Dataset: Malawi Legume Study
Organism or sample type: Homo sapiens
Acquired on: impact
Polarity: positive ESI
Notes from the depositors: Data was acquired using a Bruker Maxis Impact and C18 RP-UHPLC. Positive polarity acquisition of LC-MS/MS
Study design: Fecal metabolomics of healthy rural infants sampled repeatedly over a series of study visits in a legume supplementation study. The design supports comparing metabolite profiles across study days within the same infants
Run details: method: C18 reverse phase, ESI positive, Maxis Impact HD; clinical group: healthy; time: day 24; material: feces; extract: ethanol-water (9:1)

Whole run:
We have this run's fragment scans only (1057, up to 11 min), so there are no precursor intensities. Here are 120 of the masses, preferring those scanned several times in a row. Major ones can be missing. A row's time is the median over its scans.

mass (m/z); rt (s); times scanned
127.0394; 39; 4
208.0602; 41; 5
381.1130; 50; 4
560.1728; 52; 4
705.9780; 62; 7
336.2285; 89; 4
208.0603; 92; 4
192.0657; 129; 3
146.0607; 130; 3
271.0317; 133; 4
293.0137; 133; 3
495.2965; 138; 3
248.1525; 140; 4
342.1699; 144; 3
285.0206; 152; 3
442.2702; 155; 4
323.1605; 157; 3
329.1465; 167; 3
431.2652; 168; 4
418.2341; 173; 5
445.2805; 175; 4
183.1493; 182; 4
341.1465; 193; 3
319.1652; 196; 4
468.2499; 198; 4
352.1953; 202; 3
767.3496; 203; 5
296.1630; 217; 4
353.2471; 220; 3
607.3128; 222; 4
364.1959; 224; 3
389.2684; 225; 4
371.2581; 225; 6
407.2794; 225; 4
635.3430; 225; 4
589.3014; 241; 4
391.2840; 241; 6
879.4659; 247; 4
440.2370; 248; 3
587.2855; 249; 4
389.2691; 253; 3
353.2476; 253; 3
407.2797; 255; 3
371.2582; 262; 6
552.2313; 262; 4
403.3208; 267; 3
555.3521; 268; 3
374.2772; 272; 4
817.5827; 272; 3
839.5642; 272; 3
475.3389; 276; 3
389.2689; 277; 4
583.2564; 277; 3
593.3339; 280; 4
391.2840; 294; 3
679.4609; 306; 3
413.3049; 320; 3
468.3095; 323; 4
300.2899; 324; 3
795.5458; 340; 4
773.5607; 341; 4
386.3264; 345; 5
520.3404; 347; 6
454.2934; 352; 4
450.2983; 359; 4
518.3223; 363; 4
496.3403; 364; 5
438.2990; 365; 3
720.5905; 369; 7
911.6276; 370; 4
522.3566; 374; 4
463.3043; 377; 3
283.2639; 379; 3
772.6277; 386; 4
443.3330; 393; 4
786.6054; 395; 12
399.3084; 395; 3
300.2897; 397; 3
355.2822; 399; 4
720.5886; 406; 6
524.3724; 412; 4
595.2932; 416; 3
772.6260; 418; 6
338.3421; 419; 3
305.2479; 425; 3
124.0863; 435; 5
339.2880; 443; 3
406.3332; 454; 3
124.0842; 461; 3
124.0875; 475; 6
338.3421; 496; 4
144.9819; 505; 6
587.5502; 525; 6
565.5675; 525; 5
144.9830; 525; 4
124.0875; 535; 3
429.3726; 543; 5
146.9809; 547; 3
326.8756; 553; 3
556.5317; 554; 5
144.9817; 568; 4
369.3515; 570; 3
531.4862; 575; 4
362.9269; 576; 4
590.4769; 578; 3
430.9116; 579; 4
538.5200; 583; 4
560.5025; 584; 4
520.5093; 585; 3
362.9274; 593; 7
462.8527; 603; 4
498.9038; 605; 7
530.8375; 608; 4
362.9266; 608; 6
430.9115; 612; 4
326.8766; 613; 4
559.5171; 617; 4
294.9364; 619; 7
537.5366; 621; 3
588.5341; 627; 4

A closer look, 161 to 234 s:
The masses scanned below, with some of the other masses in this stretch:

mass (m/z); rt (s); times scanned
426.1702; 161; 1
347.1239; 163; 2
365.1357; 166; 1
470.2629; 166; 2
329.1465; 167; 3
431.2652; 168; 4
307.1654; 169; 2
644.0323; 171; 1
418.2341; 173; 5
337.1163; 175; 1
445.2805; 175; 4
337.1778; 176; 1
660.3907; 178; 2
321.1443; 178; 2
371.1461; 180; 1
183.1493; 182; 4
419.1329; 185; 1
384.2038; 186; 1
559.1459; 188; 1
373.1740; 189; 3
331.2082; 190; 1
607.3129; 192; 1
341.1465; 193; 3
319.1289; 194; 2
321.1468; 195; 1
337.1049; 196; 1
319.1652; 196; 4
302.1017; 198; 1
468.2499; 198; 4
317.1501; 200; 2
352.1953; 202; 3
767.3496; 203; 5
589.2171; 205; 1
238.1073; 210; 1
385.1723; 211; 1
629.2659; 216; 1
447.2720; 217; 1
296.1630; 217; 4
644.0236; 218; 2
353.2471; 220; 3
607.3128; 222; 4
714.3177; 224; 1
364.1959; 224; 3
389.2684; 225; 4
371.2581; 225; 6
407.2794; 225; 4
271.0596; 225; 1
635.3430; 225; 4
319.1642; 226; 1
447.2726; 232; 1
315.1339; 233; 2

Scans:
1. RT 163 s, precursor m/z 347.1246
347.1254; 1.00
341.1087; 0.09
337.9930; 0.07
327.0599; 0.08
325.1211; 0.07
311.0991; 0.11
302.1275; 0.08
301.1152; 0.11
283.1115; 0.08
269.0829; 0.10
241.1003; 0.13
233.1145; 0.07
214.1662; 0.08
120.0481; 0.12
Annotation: Best ion formula, uncertain: C17H19N2O6+.

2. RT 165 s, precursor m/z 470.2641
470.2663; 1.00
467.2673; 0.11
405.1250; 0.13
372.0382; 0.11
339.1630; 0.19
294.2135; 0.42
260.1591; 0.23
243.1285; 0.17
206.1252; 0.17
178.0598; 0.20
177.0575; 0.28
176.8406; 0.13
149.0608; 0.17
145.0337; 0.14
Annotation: Best ion formula, uncertain: C26H36N3O5+. This scan alone may not settle the call.

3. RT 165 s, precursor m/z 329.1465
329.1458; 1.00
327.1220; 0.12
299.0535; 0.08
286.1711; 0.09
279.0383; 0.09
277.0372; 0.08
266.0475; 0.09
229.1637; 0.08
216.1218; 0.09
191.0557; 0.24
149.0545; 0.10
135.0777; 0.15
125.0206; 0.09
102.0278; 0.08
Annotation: Best ion formula, uncertain: C16H22N2NaO4+. This ion alone may not settle the call.

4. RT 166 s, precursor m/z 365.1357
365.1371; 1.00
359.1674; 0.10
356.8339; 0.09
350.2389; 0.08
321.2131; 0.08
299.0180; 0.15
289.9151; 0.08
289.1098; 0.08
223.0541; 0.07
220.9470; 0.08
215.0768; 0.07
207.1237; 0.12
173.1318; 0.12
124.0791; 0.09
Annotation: Ion formula C20H22NaO5+; adduct and structure open. This ion alone may not settle the call.

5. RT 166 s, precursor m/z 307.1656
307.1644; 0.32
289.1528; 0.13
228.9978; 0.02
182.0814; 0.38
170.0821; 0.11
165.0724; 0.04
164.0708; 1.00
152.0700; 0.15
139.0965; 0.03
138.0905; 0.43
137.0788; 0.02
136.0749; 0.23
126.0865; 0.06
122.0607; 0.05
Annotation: Ion formula C16H23N2O4+; adduct and structure open. (p = 0.99).
Fragment ions:
m/z 307.1644 precursor
m/z 289.1528 C16H21N2O3+ loss of H2O
m/z 182.0814 C9H12NO3+ loss of C7H11NO
m/z 170.0821 C8H12NO3+ loss of C8H11NO
m/z 164.0708 C9H10NO2+ loss of C7H13NO2
m/z 152.0700 C8H10NO2+ loss of C8H13NO2
m/z 138.0905 C8H12NO+ loss of C8H11NO3
m/z 136.0749 C8H10NO+ loss of C8H13NO3
m/z 122.0607 C7H8NO+ loss of C9H15NO3

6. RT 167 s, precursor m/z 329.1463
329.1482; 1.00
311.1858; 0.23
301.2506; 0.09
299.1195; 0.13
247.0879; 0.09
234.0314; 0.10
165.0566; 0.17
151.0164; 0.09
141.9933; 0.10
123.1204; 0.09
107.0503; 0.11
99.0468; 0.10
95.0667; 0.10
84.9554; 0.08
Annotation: Best ion formula, uncertain: C16H22N2NaO4+. This ion alone may not settle the call.

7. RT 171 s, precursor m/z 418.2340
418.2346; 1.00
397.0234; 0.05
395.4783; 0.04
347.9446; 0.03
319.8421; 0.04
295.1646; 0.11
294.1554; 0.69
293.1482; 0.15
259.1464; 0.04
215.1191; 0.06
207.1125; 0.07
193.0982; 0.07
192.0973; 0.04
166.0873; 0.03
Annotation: Best ion formula, uncertain: C23H28N7O+. This scan alone may not settle the call.

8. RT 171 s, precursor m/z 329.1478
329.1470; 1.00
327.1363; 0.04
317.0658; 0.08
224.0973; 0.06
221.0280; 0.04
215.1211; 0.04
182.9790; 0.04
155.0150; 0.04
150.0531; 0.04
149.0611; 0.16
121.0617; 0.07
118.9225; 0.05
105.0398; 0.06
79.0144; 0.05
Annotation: Best ion formula, uncertain: C18H21N2O4+. This scan alone may not settle the call.

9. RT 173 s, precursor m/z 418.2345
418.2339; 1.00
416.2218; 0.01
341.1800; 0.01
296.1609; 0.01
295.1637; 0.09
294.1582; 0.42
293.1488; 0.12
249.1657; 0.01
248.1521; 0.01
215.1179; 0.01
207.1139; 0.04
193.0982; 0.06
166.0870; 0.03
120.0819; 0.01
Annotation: Best ion formula, uncertain: C23H28N7O+. This scan alone may not settle the call. (p = 0.70).
Possible structures for C23H27N7O [M+H]+ (probability):
0.13 O=C1NCC2(CCCC2)n2c1cc1cnc(Nc3ccc(N4CCCCC4)cn3)nc12
0.05 [C-]#[N+]c1c(C2CCNCC2)cc(Nc2cc(C)[nH]n2)nc1NCCOc1ccccc1
0.82 something else
Fragment ions:
m/z 418.2339 precursor
m/z 293.1488 C16H17N6+ loss of C7H11NO

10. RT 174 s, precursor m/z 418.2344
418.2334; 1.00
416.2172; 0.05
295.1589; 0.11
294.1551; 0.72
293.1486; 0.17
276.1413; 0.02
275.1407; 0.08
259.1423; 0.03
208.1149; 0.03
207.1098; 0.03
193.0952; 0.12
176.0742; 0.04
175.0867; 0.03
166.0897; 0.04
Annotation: Best ion formula, uncertain: C23H28N7O+. This scan alone may not settle the call.

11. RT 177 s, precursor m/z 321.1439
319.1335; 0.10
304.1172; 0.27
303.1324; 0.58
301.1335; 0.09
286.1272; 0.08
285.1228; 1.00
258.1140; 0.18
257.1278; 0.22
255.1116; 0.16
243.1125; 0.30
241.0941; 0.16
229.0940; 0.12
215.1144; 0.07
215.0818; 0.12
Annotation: Ion C16H21N2O5+, likely [M+H]+ of C16H20N2O5; structure open. This scan alone may not settle the call. (p = 0.72).
Fragment ions:
m/z 304.1172 C16H18NO5+ loss of NH3
m/z 303.1324 C16H19N2O4+ loss of H2O
m/z 285.1228 C16H17N2O3+ loss of 2 H2O
m/z 258.1140 C15H16NO3+ loss of CH5NO2
m/z 257.1278 C15H17N2O2+ loss of CH2O2 + H2O
m/z 255.1116 C15H15N2O2+
m/z 243.1125 C14H15N2O2+ loss of C2H6O3
m/z 215.0818 C12H11N2O2+ loss of C4H10O3

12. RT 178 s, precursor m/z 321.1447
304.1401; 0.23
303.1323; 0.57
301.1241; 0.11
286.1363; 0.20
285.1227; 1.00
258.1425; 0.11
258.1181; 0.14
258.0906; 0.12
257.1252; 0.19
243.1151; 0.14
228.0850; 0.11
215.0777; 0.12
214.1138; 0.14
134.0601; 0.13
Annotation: Best ion formula, uncertain: C16H21N2O5+. (p = 0.56).
Possible structures for C16H20N2O5 [M+H]+ (probability):
0.19 5-(3-carboxypropanoylamino)-2-piperidin-1-ylbenzoic acid, O=C(O)CCC(=O)Nc1ccc(N2CCCCC2)c(C(=O)O)c1
0.05 Cc1ncc(CO)c(Cc2nc(C)c(O)c(CO)c2CO)c1O
0.76 something else
Fragment ions:
m/z 303.1323 C16H19N2O4+ loss of H2O
m/z 285.1227 C16H17N2O3+ loss of 2 H2O
m/z 228.0850 C10H14NO5+ loss of C6H7N
m/z 134.0601 C8H8NO+ loss of C8H13NO4

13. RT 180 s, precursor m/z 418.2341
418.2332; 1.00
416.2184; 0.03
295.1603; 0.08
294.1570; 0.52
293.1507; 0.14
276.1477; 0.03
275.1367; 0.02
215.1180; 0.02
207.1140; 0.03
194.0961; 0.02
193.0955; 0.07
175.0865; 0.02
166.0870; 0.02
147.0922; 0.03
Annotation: Best ion formula, uncertain: C23H28N7O+. This scan alone may not settle the call. (p = 0.73).
Possible structures for C23H27N7O [M+H]+ (probability):
0.13 O=C1NCC2(CCCC2)n2c1cc1cnc(Nc3ccc(N4CCCCC4)cn3)nc12
0.05 [C-]#[N+]c1c(C2CCNCC2)cc(Nc2cc(C)[nH]n2)nc1NCCOc1ccccc1
0.82 something else
Fragment ions:
m/z 418.2332 precursor
m/z 293.1507 C16H17N6+ loss of C7H11NO
m/z 276.1477 C18H18N3+ loss of C5H10N4O
m/z 215.1180 C13H15N2O+
m/z 147.0922 C9H11N2+

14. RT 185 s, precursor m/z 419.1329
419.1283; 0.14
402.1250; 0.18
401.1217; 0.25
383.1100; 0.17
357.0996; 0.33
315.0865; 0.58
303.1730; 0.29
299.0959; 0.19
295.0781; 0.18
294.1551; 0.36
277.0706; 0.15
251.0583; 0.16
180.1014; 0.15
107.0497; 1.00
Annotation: Losses from the precursor: H2O to 401.1217, 2 H2O to 383.1100.

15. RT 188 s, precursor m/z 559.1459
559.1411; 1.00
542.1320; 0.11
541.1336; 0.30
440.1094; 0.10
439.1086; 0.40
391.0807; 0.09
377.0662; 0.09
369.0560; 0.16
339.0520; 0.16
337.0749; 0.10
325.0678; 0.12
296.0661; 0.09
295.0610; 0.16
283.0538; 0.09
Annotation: Best ion formula, uncertain: C27H27O13+. (p = 0.66).
Fragment ions:
m/z 559.1411 precursor
m/z 541.1336 C27H25O12+ loss of H2O
m/z 391.0807 C22H15O7+ loss of C5H12O6
m/z 377.0662 C21H13O7+ loss of C6H14O6
m/z 339.0520 C18H11O7+
m/z 337.0749 C12H17O11+
m/z 295.0610 C17H11O5+

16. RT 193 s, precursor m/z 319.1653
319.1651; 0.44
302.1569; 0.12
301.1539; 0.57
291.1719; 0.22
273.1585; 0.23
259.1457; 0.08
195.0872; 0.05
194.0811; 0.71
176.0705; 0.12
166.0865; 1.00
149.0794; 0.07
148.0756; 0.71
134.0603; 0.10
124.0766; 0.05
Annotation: Ion C17H23N2O4+, likely [M+H]+ of C17H22N2O4; structure open. (p = 0.95).
Fragment ions:
m/z 319.1651 precursor
m/z 301.1539 C17H21N2O3+ loss of H2O
m/z 291.1719 C16H23N2O3+ loss of CO
m/z 273.1585 C16H21N2O2+ loss of CH2O2
m/z 259.1457 C15H19N2O2+ loss of C2H4O2
m/z 194.0811 C10H12NO3+ loss of C7H11NO
m/z 176.0705 C10H10NO2+ loss of C7H13NO2
m/z 166.0865 C9H12NO2+ loss of C8H11NO2
m/z 148.0756 C9H10NO+ loss of C8H13NO3
m/z 134.0603 C8H8NO+ loss of C9H15NO3
m/z 124.0766 C7H10NO+ loss of C10H13NO3

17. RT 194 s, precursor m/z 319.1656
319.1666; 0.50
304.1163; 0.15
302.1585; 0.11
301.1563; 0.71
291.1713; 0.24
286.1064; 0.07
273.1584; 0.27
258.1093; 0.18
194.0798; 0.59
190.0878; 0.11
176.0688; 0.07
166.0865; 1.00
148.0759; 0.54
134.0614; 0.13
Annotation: Ion C17H23N2O4+, likely [M+H]+ of C17H22N2O4; structure open. (p = 0.93).
Fragment ions:
m/z 319.1666 precursor
m/z 301.1563 C17H21N2O3+ loss of H2O
m/z 291.1713 C16H23N2O3+ loss of CO
m/z 273.1584 C16H21N2O2+ loss of CH2O2
m/z 194.0798 C10H12NO3+ loss of C7H11NO
m/z 190.0878 C11H12NO2+ loss of C6H11NO2
m/z 166.0865 C9H12NO2+ loss of C8H11NO2
m/z 148.0759 C9H10NO+ loss of C8H13NO3

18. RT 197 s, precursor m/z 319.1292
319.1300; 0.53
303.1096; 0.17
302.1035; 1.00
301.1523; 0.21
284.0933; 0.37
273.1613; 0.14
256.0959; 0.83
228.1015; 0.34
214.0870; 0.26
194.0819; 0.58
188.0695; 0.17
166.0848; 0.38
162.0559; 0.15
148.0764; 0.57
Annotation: Best ion formula, uncertain: C16H19N2O5+. (p = 0.59).
Fragment ions:
m/z 319.1300 precursor
m/z 302.1035 C16H16NO5+ loss of NH3
m/z 284.0933 C16H14NO4+ loss of H2O + NH3
m/z 256.0959 C15H14NO3+ loss of CH5NO2
m/z 228.1015 C14H14NO2+ loss of C2H5NO3
m/z 214.0870 C13H12NO2+ loss of C3H7NO3
m/z 194.0819 C10H12NO3+ loss of C6H7NO2
m/z 188.0695 C11H10NO2+ loss of C5H9NO3
m/z 162.0559 C9H8NO2+ loss of C7H11NO3
m/z 148.0764 C9H10NO+ loss of C7H9NO4

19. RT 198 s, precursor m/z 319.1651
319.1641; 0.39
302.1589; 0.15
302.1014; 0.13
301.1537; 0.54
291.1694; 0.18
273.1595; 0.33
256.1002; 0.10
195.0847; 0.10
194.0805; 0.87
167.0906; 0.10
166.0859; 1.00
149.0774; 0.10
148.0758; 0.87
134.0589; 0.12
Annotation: Ion C17H23N2O4+, likely [M+H]+ of C17H22N2O4; structure open. (p = 0.95).
Fragment ions:
m/z 319.1641 precursor
m/z 301.1537 C17H21N2O3+ loss of H2O
m/z 291.1694 C16H23N2O3+ loss of CO
m/z 273.1595 C16H21N2O2+ loss of CH2O2
m/z 194.0805 C10H12NO3+ loss of C7H11NO
m/z 166.0859 C9H12NO2+ loss of C8H11NO2
m/z 148.0758 C9H10NO+ loss of C8H13NO3
m/z 134.0589 C8H8NO+ loss of C9H15NO3

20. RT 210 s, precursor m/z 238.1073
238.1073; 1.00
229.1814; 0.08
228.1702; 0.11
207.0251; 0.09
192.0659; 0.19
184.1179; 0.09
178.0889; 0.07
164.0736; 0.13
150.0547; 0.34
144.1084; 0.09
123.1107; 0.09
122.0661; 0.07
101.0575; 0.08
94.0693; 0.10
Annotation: Ion C12H16NO4+, likely [M+H]+ of C12H15NO4; structure open.

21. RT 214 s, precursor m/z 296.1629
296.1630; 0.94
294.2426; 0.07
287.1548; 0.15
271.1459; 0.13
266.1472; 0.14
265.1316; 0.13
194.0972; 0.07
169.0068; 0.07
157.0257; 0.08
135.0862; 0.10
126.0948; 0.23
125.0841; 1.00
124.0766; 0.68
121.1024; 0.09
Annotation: Best ion formula, uncertain: C19H22NO2+. This scan alone may not settle the call. (p = 0.77).
Fragment ions:
m/z 296.1630 precursor
m/z 194.0972 C14H12N+ loss of C5H10O2
m/z 124.0766 C7H10NO+ loss of C12H12O
m/z 121.1024 C9H13+ loss of C10H9NO2

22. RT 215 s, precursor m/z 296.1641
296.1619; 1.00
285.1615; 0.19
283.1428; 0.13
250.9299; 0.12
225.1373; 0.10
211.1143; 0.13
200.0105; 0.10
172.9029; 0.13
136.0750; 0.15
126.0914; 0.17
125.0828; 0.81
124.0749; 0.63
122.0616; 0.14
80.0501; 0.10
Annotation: Low-mass fragments fit 80.0501 C5H6N+.

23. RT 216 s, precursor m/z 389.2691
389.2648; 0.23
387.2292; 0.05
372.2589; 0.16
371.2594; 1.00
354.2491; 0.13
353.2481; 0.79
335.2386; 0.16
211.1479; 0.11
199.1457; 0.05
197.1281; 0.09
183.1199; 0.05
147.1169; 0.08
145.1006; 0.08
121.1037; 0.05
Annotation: Ion formula C24H37O4+; adduct and structure open. (p = 1.00).
Fragment ions:
m/z 389.2648 precursor
m/z 371.2594 C24H35O3+ loss of H2O
m/z 353.2481 C24H33O2+ loss of 2 H2O
m/z 335.2386 C24H31O+ loss of 3 H2O
m/z 211.1479 C16H19+ loss of C8H18O4
m/z 147.1169 C11H15+
m/z 145.1006 C11H13+

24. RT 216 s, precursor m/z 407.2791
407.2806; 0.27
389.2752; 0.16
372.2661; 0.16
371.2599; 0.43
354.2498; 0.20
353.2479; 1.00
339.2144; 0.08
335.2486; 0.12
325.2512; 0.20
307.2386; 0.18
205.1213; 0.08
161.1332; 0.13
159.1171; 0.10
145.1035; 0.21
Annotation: Ion formula C24H39O5+; adduct and structure open. (p = 1.00). Likely class: Steroids and steroid derivatives.
Fragment ions:
m/z 407.2806 precursor
m/z 371.2599 C24H35O3+ loss of 2 H2O
m/z 353.2479 C24H33O2+ loss of 3 H2O
m/z 339.2144 C19H31O5+ loss of C5H8
m/z 325.2512 C23H33O+
m/z 205.1213 C13H17O2+
m/z 161.1332 C12H17+
m/z 159.1171 C12H15+

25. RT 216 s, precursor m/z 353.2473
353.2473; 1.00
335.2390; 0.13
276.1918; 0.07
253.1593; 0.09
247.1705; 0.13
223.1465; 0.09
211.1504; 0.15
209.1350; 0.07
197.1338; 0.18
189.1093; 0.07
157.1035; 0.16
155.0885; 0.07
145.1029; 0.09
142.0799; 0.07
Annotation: Best ion formula, uncertain: C24H33O2+.

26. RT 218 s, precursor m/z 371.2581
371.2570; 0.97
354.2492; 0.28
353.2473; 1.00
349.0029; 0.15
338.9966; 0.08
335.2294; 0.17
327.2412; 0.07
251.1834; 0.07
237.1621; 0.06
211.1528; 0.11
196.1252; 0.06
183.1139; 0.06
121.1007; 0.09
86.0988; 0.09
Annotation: Ion formula C24H35O3+; adduct and structure open. (p = 0.95).
Fragment ions:
m/z 371.2570 precursor
m/z 353.2473 C24H33O2+ loss of H2O
m/z 237.1621 C18H21+ loss of C6H14O3
m/z 121.1007 C9H13+

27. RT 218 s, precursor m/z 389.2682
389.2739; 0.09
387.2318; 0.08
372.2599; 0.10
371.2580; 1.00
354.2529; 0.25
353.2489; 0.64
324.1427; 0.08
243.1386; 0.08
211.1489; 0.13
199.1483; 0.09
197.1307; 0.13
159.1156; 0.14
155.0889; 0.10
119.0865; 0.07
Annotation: Tentatively 2b-Hydroxycholate, CC(CCC(=O)O)C1CCC2C3C(O)CC4CC(O)C(O)CC4(C)C3CC(O)C12C or a related isomer (C24H40O6, [M+H-2H2O]+). (p = 0.58). Likely class: Steroids and steroid derivatives.
Fragment ions:
m/z 371.2580 C24H35O3+ loss of H2O
m/z 353.2489 C24H33O2+ loss of 2 H2O
m/z 243.1386 C16H19O2+ loss of C8H18O2
m/z 211.1489 C16H19+ loss of C8H18O4
m/z 199.1483 C15H19+ loss of C9H18O4
m/z 119.0865 C9H11+

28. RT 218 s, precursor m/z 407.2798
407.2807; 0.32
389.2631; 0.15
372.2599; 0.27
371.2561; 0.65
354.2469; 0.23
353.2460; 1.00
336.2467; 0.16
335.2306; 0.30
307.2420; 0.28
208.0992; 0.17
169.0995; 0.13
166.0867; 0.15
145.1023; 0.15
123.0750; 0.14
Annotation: Appears at about the same time as scan 27, and together they fit one molecule, C24H40O6, as [M+H-2H2O]+ there and [M+H-H2O]+ here. So this ion is probably C24H39O5+.

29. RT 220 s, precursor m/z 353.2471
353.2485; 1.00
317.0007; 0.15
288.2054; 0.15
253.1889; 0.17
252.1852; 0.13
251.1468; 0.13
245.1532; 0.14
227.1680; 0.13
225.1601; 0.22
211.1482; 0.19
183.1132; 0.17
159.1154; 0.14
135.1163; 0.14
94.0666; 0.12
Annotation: Best ion formula, uncertain: C24H33O2+. This scan alone may not settle the call. Some main peaks are unassigned, so the spectrum may be mixed.

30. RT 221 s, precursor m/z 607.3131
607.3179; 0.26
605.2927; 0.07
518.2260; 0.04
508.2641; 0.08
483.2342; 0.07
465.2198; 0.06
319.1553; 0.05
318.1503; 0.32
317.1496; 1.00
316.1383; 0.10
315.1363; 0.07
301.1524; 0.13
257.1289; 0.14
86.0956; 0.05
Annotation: Best ion formula, uncertain: C33H43N4O7+. This spectrum alone may not be enough to confirm it. (p = 0.65).
Fragment ions:
m/z 607.3179 precursor
m/z 518.2260 C29H32N3O6+ loss of C4H11NO
m/z 483.2342 C28H35O7+ loss of C5H8N4
m/z 465.2198 C30H29N2O3+
m/z 317.1496 C17H21N2O4+
m/z 316.1383 C14H22NO7+
m/z 257.1289 C15H17N2O2+
m/z 86.0956 C5H12N+

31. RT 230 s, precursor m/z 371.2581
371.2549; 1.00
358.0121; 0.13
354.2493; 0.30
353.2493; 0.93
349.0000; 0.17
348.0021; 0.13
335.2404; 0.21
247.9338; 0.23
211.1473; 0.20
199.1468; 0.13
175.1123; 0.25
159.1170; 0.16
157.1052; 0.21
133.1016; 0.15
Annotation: Ion formula C24H35O3+; adduct and structure open. (p = 0.99).
Fragment ions:
m/z 371.2549 precursor
m/z 353.2493 C24H33O2+ loss of H2O
m/z 211.1473 C16H19+ loss of C8H16O3
m/z 199.1468 C15H19+ loss of C9H16O3
m/z 175.1123 C12H15O+ loss of C12H20O2
m/z 159.1170 C12H15+
m/z 133.1016 C10H13+

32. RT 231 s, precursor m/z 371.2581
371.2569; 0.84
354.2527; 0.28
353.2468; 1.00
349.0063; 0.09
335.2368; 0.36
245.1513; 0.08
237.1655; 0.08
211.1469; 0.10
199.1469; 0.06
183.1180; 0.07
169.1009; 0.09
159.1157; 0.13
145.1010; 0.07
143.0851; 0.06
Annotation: Ion formula C24H35O3+; adduct and structure open. (p = 1.00). Likely class: Steroids and steroid derivatives.
Fragment ions:
m/z 371.2569 precursor
m/z 353.2468 C24H33O2+ loss of H2O
m/z 335.2368 C24H31O+ loss of 2 H2O
m/z 237.1655 C18H21+ loss of C6H14O3
m/z 211.1469 C16H19+ loss of C8H16O3
m/z 199.1469 C15H19+ loss of C9H16O3
m/z 183.1180 C14H15+ loss of C10H20O3
m/z 169.1009 C13H13+
m/z 159.1157 C12H15+
m/z 145.1010 C11H13+
m/z 143.0851 C11H11+

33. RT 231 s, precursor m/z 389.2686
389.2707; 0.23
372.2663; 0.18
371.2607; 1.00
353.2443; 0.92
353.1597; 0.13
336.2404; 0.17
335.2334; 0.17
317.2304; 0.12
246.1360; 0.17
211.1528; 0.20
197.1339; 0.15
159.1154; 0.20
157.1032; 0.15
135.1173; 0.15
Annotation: Ion formula C24H37O4+; adduct and structure open.

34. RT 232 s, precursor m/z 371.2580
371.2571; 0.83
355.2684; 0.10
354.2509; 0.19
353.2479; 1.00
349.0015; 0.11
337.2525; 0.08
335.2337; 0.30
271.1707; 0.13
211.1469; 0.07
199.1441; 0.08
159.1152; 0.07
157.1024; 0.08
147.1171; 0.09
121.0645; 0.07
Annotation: Ion formula C24H35O3+; adduct and structure open. (p = 0.97).
Fragment ions:
m/z 371.2571 precursor
m/z 353.2479 C24H33O2+ loss of H2O
m/z 271.1707 C18H23O2+ loss of C6H12O
m/z 211.1469 C16H19+ loss of C8H16O3
m/z 157.1024 C12H13+
m/z 147.1171 C11H15+
m/z 121.0645 C8H9O+

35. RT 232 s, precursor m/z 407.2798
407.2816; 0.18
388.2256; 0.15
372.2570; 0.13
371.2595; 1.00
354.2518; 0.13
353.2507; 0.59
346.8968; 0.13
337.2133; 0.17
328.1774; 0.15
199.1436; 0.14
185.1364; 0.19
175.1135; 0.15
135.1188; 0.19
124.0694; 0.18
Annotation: This mass peaks at the same time as that of scan 27, and together they fit one molecule, C24H40O6, as [M+H-2H2O]+ there and [M+H-H2O]+ here. So this ion is probably C24H39O5+.

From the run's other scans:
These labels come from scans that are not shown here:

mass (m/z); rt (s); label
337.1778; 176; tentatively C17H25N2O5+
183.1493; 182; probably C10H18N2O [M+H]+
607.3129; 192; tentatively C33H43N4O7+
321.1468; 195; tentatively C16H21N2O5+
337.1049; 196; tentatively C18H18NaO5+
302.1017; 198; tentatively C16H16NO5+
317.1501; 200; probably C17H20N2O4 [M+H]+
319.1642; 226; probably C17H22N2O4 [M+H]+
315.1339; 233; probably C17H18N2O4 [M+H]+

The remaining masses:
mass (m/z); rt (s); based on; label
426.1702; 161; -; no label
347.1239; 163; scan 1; tentatively C17H19N2O6+
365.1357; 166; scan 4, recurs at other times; probably C20H22NaO5+ (perhaps background, or a peak's tail)
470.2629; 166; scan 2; tentatively C26H36N3O5+
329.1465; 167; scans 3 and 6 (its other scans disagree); tentatively C16H22N2NaO4+
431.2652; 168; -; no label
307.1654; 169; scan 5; C16H23N2O4+
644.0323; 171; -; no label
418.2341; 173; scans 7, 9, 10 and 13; tentatively C23H28N7O+
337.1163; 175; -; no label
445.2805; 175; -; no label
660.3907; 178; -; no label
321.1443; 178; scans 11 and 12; probably C16H20N2O5 [M+H]+
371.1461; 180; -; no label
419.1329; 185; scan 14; no label
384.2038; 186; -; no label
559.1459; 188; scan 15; tentatively C27H27O13+
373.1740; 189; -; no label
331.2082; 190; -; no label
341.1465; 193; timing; probably [M+Na]+ of the molecule that gives 319.1652 (C17H22N2O4)
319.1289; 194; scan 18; tentatively C16H19N2O5+
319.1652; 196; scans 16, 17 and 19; probably C17H22N2O4 [M+H]+
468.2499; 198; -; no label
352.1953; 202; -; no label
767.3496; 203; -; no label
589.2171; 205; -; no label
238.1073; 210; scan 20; probably C12H15NO4 [M+H]+
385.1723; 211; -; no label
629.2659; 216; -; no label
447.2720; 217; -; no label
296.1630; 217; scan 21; tentatively C19H22NO2+
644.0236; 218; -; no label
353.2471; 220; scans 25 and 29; tentatively C24H33O2+
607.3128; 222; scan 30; tentatively C33H43N4O7+
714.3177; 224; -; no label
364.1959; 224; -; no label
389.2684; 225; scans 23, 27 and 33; tentatively 2b-Hydroxycholate or an isomer, C24H40O6 [M+H-2H2O]+
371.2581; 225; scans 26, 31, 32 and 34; C24H35O3+
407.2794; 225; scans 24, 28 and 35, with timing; probably [M+H-H2O]+ of the molecule that gives 389.2684 (tentatively 2b-Hydroxycholate or an isomer)
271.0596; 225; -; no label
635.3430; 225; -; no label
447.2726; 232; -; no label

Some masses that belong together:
- At 196 s, 2 masses probably come from one molecule, C17H22N2O4: 319.1652 [M+H]+ and 341.1465 [M+Na]+.
- At 225 s, 2 masses probably come from one molecule, tentatively 2b-Hydroxycholate or an isomer (C24H40O6): 389.2684 [M+H-2H2O]+ and 407.2794 [M+H-H2O]+.